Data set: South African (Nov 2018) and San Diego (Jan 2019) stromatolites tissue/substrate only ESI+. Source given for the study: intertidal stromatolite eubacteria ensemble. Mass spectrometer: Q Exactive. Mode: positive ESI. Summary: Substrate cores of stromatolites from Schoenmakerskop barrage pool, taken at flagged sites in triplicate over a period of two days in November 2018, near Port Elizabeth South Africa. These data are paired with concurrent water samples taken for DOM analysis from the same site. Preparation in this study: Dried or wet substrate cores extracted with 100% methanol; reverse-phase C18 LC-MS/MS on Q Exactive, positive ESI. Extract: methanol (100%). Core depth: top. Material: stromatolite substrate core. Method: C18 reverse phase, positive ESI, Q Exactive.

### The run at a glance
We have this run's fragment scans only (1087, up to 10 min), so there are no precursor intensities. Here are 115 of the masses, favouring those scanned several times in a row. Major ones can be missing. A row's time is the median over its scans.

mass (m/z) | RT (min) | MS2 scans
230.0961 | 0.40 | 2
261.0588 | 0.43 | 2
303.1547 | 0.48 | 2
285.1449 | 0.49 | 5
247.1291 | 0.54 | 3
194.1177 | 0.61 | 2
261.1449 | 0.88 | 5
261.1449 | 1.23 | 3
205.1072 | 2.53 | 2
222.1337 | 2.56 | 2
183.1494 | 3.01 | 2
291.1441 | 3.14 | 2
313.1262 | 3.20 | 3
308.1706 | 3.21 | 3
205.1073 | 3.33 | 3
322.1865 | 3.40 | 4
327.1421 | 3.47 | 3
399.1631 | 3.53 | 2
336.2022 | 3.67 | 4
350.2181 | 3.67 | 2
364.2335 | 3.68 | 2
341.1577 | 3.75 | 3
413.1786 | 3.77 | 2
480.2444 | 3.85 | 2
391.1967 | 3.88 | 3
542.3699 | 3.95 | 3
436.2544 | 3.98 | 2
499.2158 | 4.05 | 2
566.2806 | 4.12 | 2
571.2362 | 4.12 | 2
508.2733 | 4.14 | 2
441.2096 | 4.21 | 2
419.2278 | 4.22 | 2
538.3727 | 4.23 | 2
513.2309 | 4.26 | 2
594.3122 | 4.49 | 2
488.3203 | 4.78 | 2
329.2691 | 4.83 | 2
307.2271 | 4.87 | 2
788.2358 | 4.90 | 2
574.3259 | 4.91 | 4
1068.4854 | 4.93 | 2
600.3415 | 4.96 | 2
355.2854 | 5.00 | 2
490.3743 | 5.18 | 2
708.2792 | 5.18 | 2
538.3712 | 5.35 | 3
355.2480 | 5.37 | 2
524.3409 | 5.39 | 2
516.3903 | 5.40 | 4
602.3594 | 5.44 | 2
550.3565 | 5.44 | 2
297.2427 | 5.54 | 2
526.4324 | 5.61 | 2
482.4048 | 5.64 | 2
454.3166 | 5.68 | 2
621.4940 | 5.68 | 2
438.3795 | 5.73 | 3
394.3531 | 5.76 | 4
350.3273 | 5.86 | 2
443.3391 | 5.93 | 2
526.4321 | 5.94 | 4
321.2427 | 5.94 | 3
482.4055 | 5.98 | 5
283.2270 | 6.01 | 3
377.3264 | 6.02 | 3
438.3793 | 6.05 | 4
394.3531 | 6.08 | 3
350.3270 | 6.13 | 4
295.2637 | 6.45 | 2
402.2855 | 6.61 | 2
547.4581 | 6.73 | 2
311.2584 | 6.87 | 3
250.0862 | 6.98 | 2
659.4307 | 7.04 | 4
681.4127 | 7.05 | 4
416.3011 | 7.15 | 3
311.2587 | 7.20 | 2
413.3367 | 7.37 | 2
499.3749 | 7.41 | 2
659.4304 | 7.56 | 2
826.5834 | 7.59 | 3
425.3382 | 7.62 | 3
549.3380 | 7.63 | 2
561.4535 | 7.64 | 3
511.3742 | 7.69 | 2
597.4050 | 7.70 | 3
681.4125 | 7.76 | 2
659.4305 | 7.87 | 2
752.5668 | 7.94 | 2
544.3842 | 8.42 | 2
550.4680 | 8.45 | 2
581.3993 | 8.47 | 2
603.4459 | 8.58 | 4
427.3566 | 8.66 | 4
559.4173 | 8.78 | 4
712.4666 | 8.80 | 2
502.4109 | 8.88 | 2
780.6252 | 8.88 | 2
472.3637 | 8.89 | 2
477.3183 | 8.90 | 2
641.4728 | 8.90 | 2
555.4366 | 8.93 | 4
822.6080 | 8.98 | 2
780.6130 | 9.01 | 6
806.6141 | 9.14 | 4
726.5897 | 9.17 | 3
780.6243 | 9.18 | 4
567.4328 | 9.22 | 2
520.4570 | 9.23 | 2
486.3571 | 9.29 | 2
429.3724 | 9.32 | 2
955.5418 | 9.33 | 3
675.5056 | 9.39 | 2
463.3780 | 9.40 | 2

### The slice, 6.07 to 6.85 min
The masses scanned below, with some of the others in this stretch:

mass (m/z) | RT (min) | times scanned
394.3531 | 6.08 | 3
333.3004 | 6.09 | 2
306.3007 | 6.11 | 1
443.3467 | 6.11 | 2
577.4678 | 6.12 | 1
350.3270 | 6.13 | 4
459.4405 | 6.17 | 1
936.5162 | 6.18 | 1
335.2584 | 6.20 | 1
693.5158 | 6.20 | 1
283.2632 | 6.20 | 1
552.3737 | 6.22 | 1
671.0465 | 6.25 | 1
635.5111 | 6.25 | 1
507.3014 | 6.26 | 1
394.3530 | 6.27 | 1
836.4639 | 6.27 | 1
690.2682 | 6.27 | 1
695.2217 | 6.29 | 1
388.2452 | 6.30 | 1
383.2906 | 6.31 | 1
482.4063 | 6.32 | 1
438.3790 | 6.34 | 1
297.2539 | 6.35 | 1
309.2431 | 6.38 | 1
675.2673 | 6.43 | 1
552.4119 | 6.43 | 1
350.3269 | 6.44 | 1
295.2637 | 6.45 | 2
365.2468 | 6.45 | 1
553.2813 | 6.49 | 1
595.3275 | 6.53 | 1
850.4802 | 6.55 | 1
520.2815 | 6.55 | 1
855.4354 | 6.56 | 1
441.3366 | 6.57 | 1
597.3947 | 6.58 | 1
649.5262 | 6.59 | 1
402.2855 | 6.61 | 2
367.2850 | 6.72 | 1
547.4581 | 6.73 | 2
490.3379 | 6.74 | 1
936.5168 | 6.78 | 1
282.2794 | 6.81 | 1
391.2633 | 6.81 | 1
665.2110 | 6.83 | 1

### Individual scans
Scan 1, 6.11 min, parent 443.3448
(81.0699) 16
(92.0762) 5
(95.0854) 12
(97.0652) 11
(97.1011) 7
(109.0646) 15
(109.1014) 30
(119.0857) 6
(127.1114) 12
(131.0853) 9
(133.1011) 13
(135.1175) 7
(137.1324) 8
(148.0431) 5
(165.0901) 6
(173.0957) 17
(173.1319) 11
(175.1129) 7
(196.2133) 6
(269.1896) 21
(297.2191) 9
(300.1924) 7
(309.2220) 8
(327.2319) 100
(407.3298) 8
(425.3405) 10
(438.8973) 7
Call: Low-mass fragments fit 173.1319 C13H17+, 137.1324 C10H17+, 135.1175 C10H15+, 133.1011 C10H13+, 131.0853 C10H11+, 119.0857 C9H11+, 109.1014 C8H13+, 97.1011 C7H13+, 97.0652 C6H9O+, 95.0854 C7H11+, 81.0699 C6H9+.

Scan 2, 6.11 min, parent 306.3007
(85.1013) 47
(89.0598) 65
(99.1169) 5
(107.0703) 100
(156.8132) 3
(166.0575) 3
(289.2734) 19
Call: Likely formula C17H36O3 ([M+NH4]+, ion C17H40NO3+).
Structure candidates for C17H36O3 [M+NH4]+, most likely first:
- 2-(2-tridecoxyethoxy)ethanol, CCCCCCCCCCCCCOCCOCCO 0.16
- 2-[2-(11-methyldodecoxy)ethoxy]ethanol, CC(C)CCCCCCCCCCOCCOCCO 0.08
- CCC(C)CCCCCCCCCOCCOCCO (in silico) 0.03
- not listed 0.73
Assigned peaks:
- m/z 85.1013 C6H13+
- m/z 99.1169 C7H15+
- m/z 107.0703 C4H11O3+
- m/z 289.2734 C17H37O3+

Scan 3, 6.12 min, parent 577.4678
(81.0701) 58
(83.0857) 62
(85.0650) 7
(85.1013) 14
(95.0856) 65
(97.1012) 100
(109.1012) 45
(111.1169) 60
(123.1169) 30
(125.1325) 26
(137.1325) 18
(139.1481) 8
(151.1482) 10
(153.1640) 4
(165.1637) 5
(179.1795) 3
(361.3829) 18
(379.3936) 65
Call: Level 3: C32H64O8 | [M+H]+ | CC(O)CCCCCCCCCCCCCCCCCCCCCC(O)CCOC1OC(CO)C(O)C(O)C1O or isomer Branching and double-bond position are not determined by this spectrum.
Assigned peaks:
- m/z 95.0856 C7H11+
- m/z 97.1012 C7H13+
- m/z 109.1012 C8H13+
- m/z 111.1169 C8H15+
- m/z 123.1169 C9H15+
- m/z 125.1325 C9H17+
- m/z 137.1325 C10H17+
- m/z 139.1481 C10H19+
- m/z 151.1482 C11H19+
- m/z 153.1640 C11H21+
- m/z 165.1637 C12H21+
- m/z 179.1795 C13H23+
- m/z 379.3936 C26H51O+

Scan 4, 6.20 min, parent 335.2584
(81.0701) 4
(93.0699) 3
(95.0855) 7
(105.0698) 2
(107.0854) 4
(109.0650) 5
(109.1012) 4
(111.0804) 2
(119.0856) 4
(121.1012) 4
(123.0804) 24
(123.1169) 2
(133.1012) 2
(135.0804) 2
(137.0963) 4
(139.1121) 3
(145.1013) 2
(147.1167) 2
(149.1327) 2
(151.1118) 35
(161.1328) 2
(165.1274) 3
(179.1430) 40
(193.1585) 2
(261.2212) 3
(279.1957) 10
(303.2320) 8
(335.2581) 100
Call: Ion formula C21H35O3+; adduct and structure open.
Assigned peaks:
- m/z 81.0701 C6H9+
- m/z 93.0699 C7H9+
- m/z 95.0855 C7H11+
- m/z 105.0698 C8H9+
- m/z 107.0854 C8H11+
- m/z 109.0650 C7H9O+
- m/z 109.1012 C8H13+
- m/z 111.0804 C7H11O+
- m/z 119.0856 C9H11+
- m/z 121.1012 C9H13+
- m/z 123.0804 C8H11O+
- m/z 123.1169 C9H15+
- m/z 133.1012 C10H13+
- m/z 135.0804 C9H11O+
- m/z 137.0963 C9H13O+
- m/z 139.1121 C9H15O+
- m/z 145.1013 C11H13+
- m/z 147.1167 C11H15+
- m/z 149.1327 C11H17+
- m/z 151.1118 C10H15O+
- m/z 161.1328 C12H17+
- m/z 165.1274 C11H17O+
- m/z 179.1430 C12H19O+
- m/z 193.1585 C13H21O+
- m/z 261.2212 C18H29O+
- m/z 279.1957 C17H27O3+
- m/z 303.2320 C20H31O2+
- m/z 335.2581 C21H35O3+ precursor

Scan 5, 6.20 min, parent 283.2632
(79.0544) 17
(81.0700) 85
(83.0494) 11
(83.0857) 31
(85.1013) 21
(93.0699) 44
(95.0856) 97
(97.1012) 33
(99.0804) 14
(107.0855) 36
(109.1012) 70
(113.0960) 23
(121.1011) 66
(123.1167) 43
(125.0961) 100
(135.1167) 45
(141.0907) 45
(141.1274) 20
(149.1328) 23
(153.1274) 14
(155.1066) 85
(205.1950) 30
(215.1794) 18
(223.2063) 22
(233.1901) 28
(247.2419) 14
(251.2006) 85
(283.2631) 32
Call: Likely formula C18H34O2 ([M+H]+, ion C18H35O2+).
Assigned peaks:
- m/z 79.0544 C6H7+
- m/z 81.0700 C6H9+
- m/z 83.0494 C5H7O+
- m/z 83.0857 C6H11+
- m/z 85.1013 C6H13+
- m/z 93.0699 C7H9+
- m/z 95.0856 C7H11+
- m/z 97.1012 C7H13+
- m/z 99.0804 C6H11O+
- m/z 107.0855 C8H11+
- m/z 109.1012 C8H13+
- m/z 113.0960 C7H13O+
- m/z 121.1011 C9H13+
- m/z 123.1167 C9H15+
- m/z 125.0961 C8H13O+
- m/z 135.1167 C10H15+
- m/z 141.0907 C8H13O2+
- m/z 141.1274 C9H17O+
- m/z 149.1328 C11H17+
- m/z 153.1274 C10H17O+
- m/z 155.1066 C9H15O2+
- m/z 205.1950 C15H25+
- m/z 223.2063 C15H27O+
- m/z 247.2419 C18H31+
- m/z 283.2631 C18H35O2+ precursor

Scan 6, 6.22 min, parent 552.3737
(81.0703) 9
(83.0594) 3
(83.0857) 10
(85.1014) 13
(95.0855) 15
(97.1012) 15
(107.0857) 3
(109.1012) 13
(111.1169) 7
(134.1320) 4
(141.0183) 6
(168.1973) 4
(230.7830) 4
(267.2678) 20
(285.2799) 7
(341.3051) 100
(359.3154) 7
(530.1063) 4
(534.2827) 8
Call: Likely formula C27H50O10 ([M+NH4]+, ion C27H54NO10+). Class: Fatty Acyls.
Structure candidates for C27H50O10 [M+NH4]+, most likely first:
- CCCCCCCCCCCCCCCCCC(=O)OCC(O)COC1OC(C(=O)O)C(O)C(O)C1O (in silico) 0.15
- CCCCCCCCCCCCCCCCCC(=O)OCC(CO)OC1OC(C(=O)O)C(O)C(O)C1O 0.09
- not listed 0.76
Assigned peaks:
- m/z 81.0703 C6H9+
- m/z 83.0857 C6H11+
- m/z 85.1014 C6H13+
- m/z 95.0855 C7H11+
- m/z 97.1012 C7H13+
- m/z 109.1012 C8H13+
- m/z 111.1169 C8H15+
- m/z 141.0183 C6H5O4+
- m/z 267.2678 C18H35O+
- m/z 285.2799 C18H37O2+
- m/z 341.3051 C21H41O3+
- m/z 359.3154 C21H43O4+

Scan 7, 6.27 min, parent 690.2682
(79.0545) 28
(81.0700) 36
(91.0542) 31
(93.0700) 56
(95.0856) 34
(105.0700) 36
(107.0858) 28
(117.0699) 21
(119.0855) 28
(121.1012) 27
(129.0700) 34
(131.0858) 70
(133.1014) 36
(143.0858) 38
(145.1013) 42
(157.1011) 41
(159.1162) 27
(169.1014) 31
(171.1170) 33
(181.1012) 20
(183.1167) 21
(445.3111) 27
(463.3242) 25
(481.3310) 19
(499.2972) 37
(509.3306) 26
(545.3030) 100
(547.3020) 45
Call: Low-mass fragments fit 171.1170 C13H15+, 169.1014 C13H13+, 159.1162 C12H15+, 157.1011 C12H13+, 145.1013 C11H13+, 143.0858 C11H11+, 133.1014 C10H13+, 131.0858 C10H11+, 129.0700 C10H9+, 121.1012 C9H13+, 119.0855 C9H11+, 117.0699 C9H9+, 107.0858 C8H11+, 105.0700 C8H9+, 95.0856 C7H11+, 93.0700 C7H9+, 91.0542 C7H7+, 81.0700 C6H9+, 79.0545 C6H7+. Possible markers: 91.0542 (benzyl or tropylium).

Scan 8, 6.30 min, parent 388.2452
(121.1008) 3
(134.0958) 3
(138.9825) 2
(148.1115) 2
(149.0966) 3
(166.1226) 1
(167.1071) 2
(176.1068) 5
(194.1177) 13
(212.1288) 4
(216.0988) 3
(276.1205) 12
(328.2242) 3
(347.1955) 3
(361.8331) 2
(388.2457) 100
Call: Likely formula C21H35NO4 ([M+Na]+, ion C21H35NNaO4+). This ion alone may not settle the call.
Assigned peaks:
- m/z 121.1008 C9H13+
- m/z 134.0958 C9H12N+
- m/z 148.1115 C10H14N+
- m/z 149.0966 C10H13O+
- m/z 166.1226 C10H16NO+
- m/z 167.1071 C10H15O2+
- m/z 176.1068 C11H14NO+
- m/z 194.1177 C11H16NO2+
- m/z 212.1288 C11H18NO3+
- m/z 216.0988 C11H15NNaO2+
- m/z 276.1205 C13H19NNaO4+
- m/z 328.2242 C19H31NNaO2+
- m/z 388.2457 C21H35NNaO4+ precursor

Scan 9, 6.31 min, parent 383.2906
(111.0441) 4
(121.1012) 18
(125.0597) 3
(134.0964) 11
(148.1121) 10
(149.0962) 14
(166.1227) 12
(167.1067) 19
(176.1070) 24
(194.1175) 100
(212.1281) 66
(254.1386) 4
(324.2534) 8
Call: Comes out with scan 8, and the two masses fit one molecule, C21H35NO4, as [M+Na]+ there and [M+NH4]+ here. The ion is then C21H39N2O4+.
Assigned peaks:
- m/z 111.0441 C6H7O2+
- m/z 121.1012 C9H13+
- m/z 125.0597 C7H9O2+
- m/z 134.0964 C9H12N+
- m/z 148.1121 C10H14N+
- m/z 149.0962 C10H13O+
- m/z 166.1227 C10H16NO+
- m/z 167.1067 C10H15O2+
- m/z 176.1070 C11H14NO+
- m/z 194.1175 C11H16NO2+
- m/z 212.1281 C11H18NO3+
- m/z 324.2534 C19H34NO3+

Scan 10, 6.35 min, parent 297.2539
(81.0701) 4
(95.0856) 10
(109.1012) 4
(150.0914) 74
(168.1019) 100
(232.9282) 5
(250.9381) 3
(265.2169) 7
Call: Likely formula C17H29NO2 ([M+NH4]+, ion C17H33N2O2+).
Assigned peaks:
- m/z 81.0701 C6H9+
- m/z 95.0856 C7H11+
- m/z 109.1012 C8H13+
- m/z 150.0914 C9H12NO+
- m/z 168.1019 C9H14NO2+

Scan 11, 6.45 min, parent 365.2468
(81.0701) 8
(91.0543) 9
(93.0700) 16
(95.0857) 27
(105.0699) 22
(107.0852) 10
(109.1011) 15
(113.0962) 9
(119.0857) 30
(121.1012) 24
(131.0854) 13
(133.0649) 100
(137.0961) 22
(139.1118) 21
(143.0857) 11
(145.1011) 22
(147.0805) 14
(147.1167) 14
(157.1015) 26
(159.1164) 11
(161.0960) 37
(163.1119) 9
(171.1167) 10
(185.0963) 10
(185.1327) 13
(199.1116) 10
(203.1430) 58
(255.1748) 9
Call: Likely formula C25H32O2 ([M+H]+, ion C25H33O2+).
Structure candidates for C25H32O2 [M+H]+, most likely first:
- CC(C=O)=CC=CC=C(C)C=CC=C(C)C=CC1=C(C)C(=O)CCC1(C)C (in silico) 0.09
- CC(C=CC1=C(O)CCCC1(C)C)=CC=CC(C)=Cc1ccc(O)c(C)c1 0.04
- not listed 0.87
Assigned peaks:
- m/z 81.0701 C6H9+
- m/z 91.0543 C7H7+
- m/z 93.0700 C7H9+
- m/z 95.0857 C7H11+
- m/z 105.0699 C8H9+
- m/z 107.0852 C8H11+
- m/z 109.1011 C8H13+
- m/z 113.0962 C7H13O+
- m/z 119.0857 C9H11+
- m/z 121.1012 C9H13+
- m/z 131.0854 C10H11+
- m/z 133.0649 C9H9O+
- m/z 137.0961 C9H13O+
- m/z 139.1118 C9H15O+
- m/z 143.0857 C11H11+
- m/z 145.1011 C11H13+
- m/z 147.0805 C10H11O+
- m/z 147.1167 C11H15+
- m/z 157.1015 C12H13+
- m/z 159.1164 C12H15+
- m/z 161.0960 C11H13O+
- m/z 163.1119 C11H15O+
- m/z 171.1167 C13H15+
- m/z 185.0963 C13H13O+
- m/z 185.1327 C14H17+
- m/z 199.1116 C14H15O+
- m/z 203.1430 C14H19O+
- m/z 255.1748 C18H23O+

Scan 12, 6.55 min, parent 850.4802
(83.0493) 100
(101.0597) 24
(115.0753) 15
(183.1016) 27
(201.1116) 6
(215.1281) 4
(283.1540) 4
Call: Low-mass fragments fit 115.0753 C6H11O2+, 101.0597 C5H9O2+, 83.0493 C5H7O+.

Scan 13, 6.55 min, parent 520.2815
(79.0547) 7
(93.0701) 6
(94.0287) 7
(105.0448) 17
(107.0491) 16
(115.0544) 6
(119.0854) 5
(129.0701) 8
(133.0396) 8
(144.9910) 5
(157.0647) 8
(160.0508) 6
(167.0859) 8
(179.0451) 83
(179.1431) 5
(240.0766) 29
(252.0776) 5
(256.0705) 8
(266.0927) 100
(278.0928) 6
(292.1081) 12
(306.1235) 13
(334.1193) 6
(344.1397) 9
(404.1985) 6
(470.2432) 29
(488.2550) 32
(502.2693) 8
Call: Ion formula probably C30H38N3O5+.
Assigned peaks:
- m/z 79.0547 C6H7+
- m/z 93.0701 C7H9+
- m/z 94.0287 C5H4NO+
- m/z 105.0448 C6H5N2+
- m/z 107.0491 C7H7O+
- m/z 115.0544 C9H7+
- m/z 119.0854 C9H11+
- m/z 129.0701 C10H9+
- m/z 133.0396 C7H5N2O+
- m/z 157.0647 C11H9O+
- m/z 160.0508 C8H6N3O+
- m/z 167.0859 C13H11+
- m/z 179.0451 C8H7N2O3+
- m/z 179.1431 C12H19O+
- m/z 240.0766 C13H10N3O2+
- m/z 252.0776 C14H10N3O2+
- m/z 266.0927 C15H12N3O2+
- m/z 278.0928 C16H12N3O2+
- m/z 292.1081 C17H14N3O2+
- m/z 306.1235 C18H16N3O2+
- m/z 334.1193 C19H16N3O3+
- m/z 344.1397 C21H18N3O2+
- m/z 470.2432 C29H32N3O3+
- m/z 488.2550 C29H34N3O4+
- m/z 502.2693 C30H36N3O4+

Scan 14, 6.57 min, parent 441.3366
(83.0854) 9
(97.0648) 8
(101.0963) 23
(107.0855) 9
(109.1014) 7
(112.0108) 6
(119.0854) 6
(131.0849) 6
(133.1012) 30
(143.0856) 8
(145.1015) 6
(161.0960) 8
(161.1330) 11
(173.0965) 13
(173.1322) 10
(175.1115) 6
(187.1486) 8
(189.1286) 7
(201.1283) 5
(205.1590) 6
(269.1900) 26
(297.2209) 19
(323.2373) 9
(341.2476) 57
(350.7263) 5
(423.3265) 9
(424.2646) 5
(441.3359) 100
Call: Ion formula C29H45O3+; adduct and structure open.
Assigned peaks:
- m/z 83.0854 C6H11+
- m/z 97.0648 C6H9O+
- m/z 101.0963 C6H13O+
- m/z 107.0855 C8H11+
- m/z 109.1014 C8H13+
- m/z 119.0854 C9H11+
- m/z 131.0849 C10H11+
- m/z 133.1012 C10H13+
- m/z 143.0856 C11H11+
- m/z 145.1015 C11H13+
- m/z 161.0960 C11H13O+
- m/z 161.1330 C12H17+
- m/z 173.0965 C12H13O+
- m/z 173.1322 C13H17+
- m/z 175.1115 C12H15O+
- m/z 187.1486 C14H19+
- m/z 201.1283 C14H17O+
- m/z 205.1590 C14H21O+
- m/z 269.1900 C19H25O+
- m/z 297.2209 C21H29O+
- m/z 323.2373 C23H31O+
- m/z 341.2476 C23H33O2+
- m/z 423.3265 C29H43O2+
- m/z 441.3359 C29H45O3+ precursor

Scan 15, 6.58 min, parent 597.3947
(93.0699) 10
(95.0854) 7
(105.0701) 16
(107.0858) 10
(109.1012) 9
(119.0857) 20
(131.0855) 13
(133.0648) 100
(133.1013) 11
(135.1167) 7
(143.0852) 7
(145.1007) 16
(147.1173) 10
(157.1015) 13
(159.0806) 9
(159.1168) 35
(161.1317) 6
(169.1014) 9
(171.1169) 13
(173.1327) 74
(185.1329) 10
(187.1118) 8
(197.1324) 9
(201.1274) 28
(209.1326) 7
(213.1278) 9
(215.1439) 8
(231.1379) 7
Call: Ion formula C40H53O4+; adduct and structure open.
Assigned peaks:
- m/z 93.0699 C7H9+
- m/z 95.0854 C7H11+
- m/z 105.0701 C8H9+
- m/z 107.0858 C8H11+
- m/z 109.1012 C8H13+
- m/z 119.0857 C9H11+
- m/z 131.0855 C10H11+
- m/z 133.0648 C9H9O+
- m/z 133.1013 C10H13+
- m/z 135.1167 C10H15+
- m/z 143.0852 C11H11+
- m/z 145.1007 C11H13+
- m/z 147.1173 C11H15+
- m/z 157.1015 C12H13+
- m/z 159.0806 C11H11O+
- m/z 159.1168 C12H15+
- m/z 161.1317 C12H17+
- m/z 169.1014 C13H13+
- m/z 171.1169 C13H15+
- m/z 173.1327 C13H17+
- m/z 185.1329 C14H17+
- m/z 187.1118 C13H15O+
- m/z 197.1324 C15H17+
- m/z 201.1274 C14H17O+
- m/z 209.1326 C16H17+
- m/z 213.1278 C15H17O+
- m/z 215.1439 C15H19O+
- m/z 231.1379 C15H19O2+

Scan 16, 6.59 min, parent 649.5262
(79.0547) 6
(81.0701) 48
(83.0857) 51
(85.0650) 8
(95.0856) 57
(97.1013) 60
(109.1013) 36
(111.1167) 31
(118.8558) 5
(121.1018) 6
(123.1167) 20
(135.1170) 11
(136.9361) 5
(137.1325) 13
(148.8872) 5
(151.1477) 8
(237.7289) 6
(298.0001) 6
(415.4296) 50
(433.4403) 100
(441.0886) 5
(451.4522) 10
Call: Ion formula C36H73O9+; adduct and structure open. Class: Fatty Acyls.
Assigned peaks:
- m/z 79.0547 C6H7+
- m/z 81.0701 C6H9+
- m/z 83.0857 C6H11+
- m/z 85.0650 C5H9O+
- m/z 95.0856 C7H11+
- m/z 97.1013 C7H13+
- m/z 109.1013 C8H13+
- m/z 111.1167 C8H15+
- m/z 121.1018 C9H13+
- m/z 123.1167 C9H15+
- m/z 135.1170 C10H15+
- m/z 137.1325 C10H17+
- m/z 151.1477 C11H19+
- m/z 451.4522 C30H59O2+

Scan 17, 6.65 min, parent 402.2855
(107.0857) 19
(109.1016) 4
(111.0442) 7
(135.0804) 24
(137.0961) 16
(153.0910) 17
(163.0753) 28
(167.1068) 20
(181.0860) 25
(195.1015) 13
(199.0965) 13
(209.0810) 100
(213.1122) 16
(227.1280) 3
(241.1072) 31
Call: Ion formula probably C21H40NO6+.
Assigned peaks:
- m/z 107.0857 C8H11+
- m/z 111.0442 C6H7O2+
- m/z 135.0804 C9H11O+
- m/z 137.0961 C9H13O+
- m/z 153.0910 C9H13O2+
- m/z 163.0753 C10H11O2+
- m/z 167.1068 C10H15O2+
- m/z 181.0860 C10H13O3+
- m/z 195.1015 C11H15O3+
- m/z 199.0965 C10H15O4+
- m/z 209.0810 C11H13O4+
- m/z 213.1122 C11H17O4+

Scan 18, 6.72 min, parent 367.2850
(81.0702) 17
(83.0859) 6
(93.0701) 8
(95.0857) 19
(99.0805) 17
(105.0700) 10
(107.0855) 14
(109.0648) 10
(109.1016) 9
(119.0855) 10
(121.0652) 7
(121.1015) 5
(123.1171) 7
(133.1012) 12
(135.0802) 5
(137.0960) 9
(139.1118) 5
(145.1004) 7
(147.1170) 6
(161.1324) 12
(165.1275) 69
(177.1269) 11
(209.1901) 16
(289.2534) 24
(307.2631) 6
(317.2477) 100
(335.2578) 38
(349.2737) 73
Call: Ion formula C22H39O4+; adduct and structure open.
Assigned peaks:
- m/z 81.0702 C6H9+
- m/z 83.0859 C6H11+
- m/z 93.0701 C7H9+
- m/z 95.0857 C7H11+
- m/z 99.0805 C6H11O+
- m/z 105.0700 C8H9+
- m/z 107.0855 C8H11+
- m/z 109.0648 C7H9O+
- m/z 109.1016 C8H13+
- m/z 119.0855 C9H11+
- m/z 121.0652 C8H9O+
- m/z 121.1015 C9H13+
- m/z 123.1171 C9H15+
- m/z 133.1012 C10H13+
- m/z 135.0802 C9H11O+
- m/z 137.0960 C9H13O+
- m/z 139.1118 C9H15O+
- m/z 145.1004 C11H13+
- m/z 147.1170 C11H15+
- m/z 161.1324 C12H17+
- m/z 165.1275 C11H17O+
- m/z 177.1269 C12H17O+
- m/z 209.1901 C14H25O+
- m/z 289.2534 C20H33O+
- m/z 307.2631 C20H35O2+
- m/z 317.2477 C21H33O2+
- m/z 335.2578 C21H35O3+
- m/z 349.2737 C22H37O3+

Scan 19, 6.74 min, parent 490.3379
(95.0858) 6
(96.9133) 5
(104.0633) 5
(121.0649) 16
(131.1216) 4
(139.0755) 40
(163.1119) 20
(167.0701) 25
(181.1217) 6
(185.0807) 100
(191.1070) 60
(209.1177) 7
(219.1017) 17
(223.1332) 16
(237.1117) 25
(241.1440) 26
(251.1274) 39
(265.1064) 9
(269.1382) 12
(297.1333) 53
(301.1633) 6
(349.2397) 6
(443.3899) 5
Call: Likely formula C25H44O8 ([M+NH4]+, ion C25H48NO8+).
Assigned peaks:
- m/z 95.0858 C7H11+
- m/z 121.0649 C8H9O+
- m/z 139.0755 C8H11O2+
- m/z 163.1119 C11H15O+
- m/z 167.0701 C9H11O3+
- m/z 181.1217 C11H17O2+
- m/z 185.0807 C9H13O4+
- m/z 191.1070 C12H15O2+
- m/z 209.1177 C12H17O3+
- m/z 219.1017 C13H15O3+
- m/z 223.1332 C13H19O3+
- m/z 237.1117 C13H17O4+
- m/z 241.1440 C13H21O4+
- m/z 251.1274 C14H19O4+
- m/z 265.1064 C14H17O5+
- m/z 269.1382 C14H21O5+
- m/z 301.1633 C15H25O6+

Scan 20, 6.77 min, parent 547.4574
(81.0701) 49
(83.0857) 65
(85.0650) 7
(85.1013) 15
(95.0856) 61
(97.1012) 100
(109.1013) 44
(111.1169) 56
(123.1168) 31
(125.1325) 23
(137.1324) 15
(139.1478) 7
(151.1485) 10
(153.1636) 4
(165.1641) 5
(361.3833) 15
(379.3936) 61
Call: Ion formula probably C31H63O7+.
Assigned peaks:
- m/z 81.0701 C6H9+
- m/z 83.0857 C6H11+
- m/z 85.0650 C5H9O+
- m/z 85.1013 C6H13+
- m/z 95.0856 C7H11+
- m/z 97.1012 C7H13+
- m/z 109.1013 C8H13+
- m/z 111.1169 C8H15+
- m/z 123.1168 C9H15+
- m/z 125.1325 C9H17+
- m/z 137.1324 C10H17+
- m/z 139.1478 C10H19+
- m/z 151.1485 C11H19+
- m/z 165.1641 C12H21+
- m/z 379.3936 C26H51O+

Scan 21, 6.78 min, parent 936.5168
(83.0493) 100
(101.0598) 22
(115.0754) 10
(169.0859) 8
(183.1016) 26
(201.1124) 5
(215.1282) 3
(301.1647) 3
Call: Low-mass fragments fit 115.0754 C6H11O2+, 101.0598 C5H9O2+, 83.0493 C5H7O+.

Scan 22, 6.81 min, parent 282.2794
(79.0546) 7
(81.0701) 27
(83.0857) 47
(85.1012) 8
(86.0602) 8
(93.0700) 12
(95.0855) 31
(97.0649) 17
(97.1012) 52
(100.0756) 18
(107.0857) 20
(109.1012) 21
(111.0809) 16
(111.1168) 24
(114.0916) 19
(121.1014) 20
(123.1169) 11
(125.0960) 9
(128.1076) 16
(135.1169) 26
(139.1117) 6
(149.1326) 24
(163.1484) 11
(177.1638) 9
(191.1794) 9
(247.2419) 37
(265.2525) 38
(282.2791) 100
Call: FA 18:1 amide, C18H35NO, [M+H]+ (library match). The chain is known only by its carbons and double bonds.
Assigned peaks:
- m/z 81.0701 C6H9+
- m/z 83.0857 C6H11+
- m/z 85.1012 C6H13+
- m/z 86.0602 C4H8NO+
- m/z 93.0700 C7H9+
- m/z 95.0855 C7H11+
- m/z 97.0649 C6H9O+
- m/z 97.1012 C7H13+
- m/z 100.0756 C5H10NO+
- m/z 107.0857 C8H11+
- m/z 109.1012 C8H13+
- m/z 111.0809 C7H11O+
- m/z 111.1168 C8H15+
- m/z 114.0916 C6H12NO+
- m/z 121.1014 C9H13+
- m/z 123.1169 C9H15+
- m/z 125.0960 C8H13O+
- m/z 128.1076 C7H14NO+
- m/z 135.1169 C10H15+
- m/z 139.1117 C9H15O+
- m/z 149.1326 C11H17+
- m/z 247.2419 C18H31+
- m/z 265.2525 C18H33O+
- m/z 282.2791 C18H36NO+ precursor

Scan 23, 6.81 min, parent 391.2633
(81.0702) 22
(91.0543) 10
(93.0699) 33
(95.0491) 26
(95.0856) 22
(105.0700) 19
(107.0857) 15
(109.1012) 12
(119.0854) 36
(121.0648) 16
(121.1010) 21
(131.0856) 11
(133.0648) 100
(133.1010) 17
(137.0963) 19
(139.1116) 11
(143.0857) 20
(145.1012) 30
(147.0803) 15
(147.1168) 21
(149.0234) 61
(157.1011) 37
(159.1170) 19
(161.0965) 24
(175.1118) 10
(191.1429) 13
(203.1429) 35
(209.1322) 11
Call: Ion formula probably C27H35O2+.
Structure candidates for C27H34O2 [M+H]+, most likely first:
- CC(C=CC=O)=CC=CC=C(C)C=CC=C(C)C=CC1=C(C)C(=O)CCC1(C)C (in silico) 0.21
- not listed 0.79
Assigned peaks:
- m/z 81.0702 C6H9+
- m/z 91.0543 C7H7+
- m/z 93.0699 C7H9+
- m/z 95.0491 C6H7O+
- m/z 95.0856 C7H11+
- m/z 105.0700 C8H9+
- m/z 107.0857 C8H11+
- m/z 109.1012 C8H13+
- m/z 119.0854 C9H11+
- m/z 121.0648 C8H9O+
- m/z 121.1010 C9H13+
- m/z 131.0856 C10H11+
- m/z 133.0648 C9H9O+
- m/z 133.1010 C10H13+
- m/z 137.0963 C9H13O+
- m/z 139.1116 C9H15O+
- m/z 143.0857 C11H11+
- m/z 145.1012 C11H13+
- m/z 147.0803 C10H11O+
- m/z 147.1168 C11H15+
- m/z 157.1011 C12H13+
- m/z 159.1170 C12H15+
- m/z 161.0965 C11H13O+
- m/z 175.1118 C12H15O+
- m/z 191.1429 C13H19O+
- m/z 203.1429 C14H19O+
- m/z 209.1322 C16H17+

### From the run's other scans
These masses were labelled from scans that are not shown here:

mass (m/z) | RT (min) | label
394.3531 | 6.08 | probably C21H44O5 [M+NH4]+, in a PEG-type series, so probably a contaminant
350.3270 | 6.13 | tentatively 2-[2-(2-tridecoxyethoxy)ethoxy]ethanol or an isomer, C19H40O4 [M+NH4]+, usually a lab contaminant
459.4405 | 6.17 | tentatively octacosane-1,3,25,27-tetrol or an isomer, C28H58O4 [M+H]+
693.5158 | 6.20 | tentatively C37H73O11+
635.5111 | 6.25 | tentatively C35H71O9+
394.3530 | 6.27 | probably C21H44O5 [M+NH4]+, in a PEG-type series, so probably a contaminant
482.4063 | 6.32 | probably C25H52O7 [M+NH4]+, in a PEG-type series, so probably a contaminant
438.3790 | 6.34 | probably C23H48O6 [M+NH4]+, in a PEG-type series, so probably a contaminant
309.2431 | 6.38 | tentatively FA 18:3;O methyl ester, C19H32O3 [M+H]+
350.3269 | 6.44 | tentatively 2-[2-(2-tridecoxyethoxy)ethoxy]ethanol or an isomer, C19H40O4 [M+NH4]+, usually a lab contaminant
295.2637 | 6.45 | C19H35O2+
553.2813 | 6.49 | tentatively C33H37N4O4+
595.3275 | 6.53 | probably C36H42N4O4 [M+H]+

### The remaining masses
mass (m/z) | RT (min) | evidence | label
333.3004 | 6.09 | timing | probably [M+H]+ of the molecule that gives 350.3270 (tentatively 2-[2-(2-tridecoxyethoxy)ethoxy]ethanol or an isomer), usually a lab contaminant
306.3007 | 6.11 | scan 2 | probably C17H36O3 [M+NH4]+, in a PEG-type series, so probably a contaminant
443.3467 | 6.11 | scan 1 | unknown
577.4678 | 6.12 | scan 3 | tentatively CC(O)CCCCCCCCCCCCCCCCCCCCCC(O)CCOC1OC(CO)C(O)C(O)C1O or an isomer, C32H64O8 [M+H]+
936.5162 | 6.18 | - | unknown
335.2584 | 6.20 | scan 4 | C21H35O3+
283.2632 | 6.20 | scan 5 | probably C18H34O2 [M+H]+
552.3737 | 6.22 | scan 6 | probably C27H50O10 [M+NH4]+
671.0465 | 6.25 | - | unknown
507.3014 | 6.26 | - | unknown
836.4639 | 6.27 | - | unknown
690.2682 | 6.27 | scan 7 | unknown
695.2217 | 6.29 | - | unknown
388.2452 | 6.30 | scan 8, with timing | probably [M+Na]+ of the molecule that gives 383.2906 (C21H35NO4)
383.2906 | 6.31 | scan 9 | probably C21H35NO4 [M+NH4]+
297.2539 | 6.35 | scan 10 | probably C17H29NO2 [M+NH4]+
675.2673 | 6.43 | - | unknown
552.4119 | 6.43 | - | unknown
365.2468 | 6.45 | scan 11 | probably C25H32O2 [M+H]+
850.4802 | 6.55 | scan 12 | unknown
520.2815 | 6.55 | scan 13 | tentatively C30H38N3O5+
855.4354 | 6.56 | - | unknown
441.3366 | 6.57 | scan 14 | C29H45O3+
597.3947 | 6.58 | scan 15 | C40H53O4+
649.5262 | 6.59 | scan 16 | C36H73O9+
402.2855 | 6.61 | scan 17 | tentatively C21H40NO6+
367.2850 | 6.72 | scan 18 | C22H39O4+
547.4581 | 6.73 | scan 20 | tentatively C31H63O7+
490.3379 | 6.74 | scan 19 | probably C25H44O8 [M+NH4]+
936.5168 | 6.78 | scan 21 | unknown
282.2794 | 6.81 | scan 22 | putatively FA 18:1 amide, C18H35NO [M+H]+, usually a lab contaminant
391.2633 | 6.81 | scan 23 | tentatively C27H35O2+
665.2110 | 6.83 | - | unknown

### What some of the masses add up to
- At 6.13 min, 2 masses probably come from one molecule, tentatively 2-[2-(2-tridecoxyethoxy)ethoxy]ethanol or an isomer (C19H40O4), usually a lab contaminant: 350.3270 [M+NH4]+ and 333.3004 [M+H]+.
- At 6.31 min, 2 masses probably come from one molecule, C21H35NO4: 383.2906 [M+NH4]+ and 388.2452 [M+Na]+.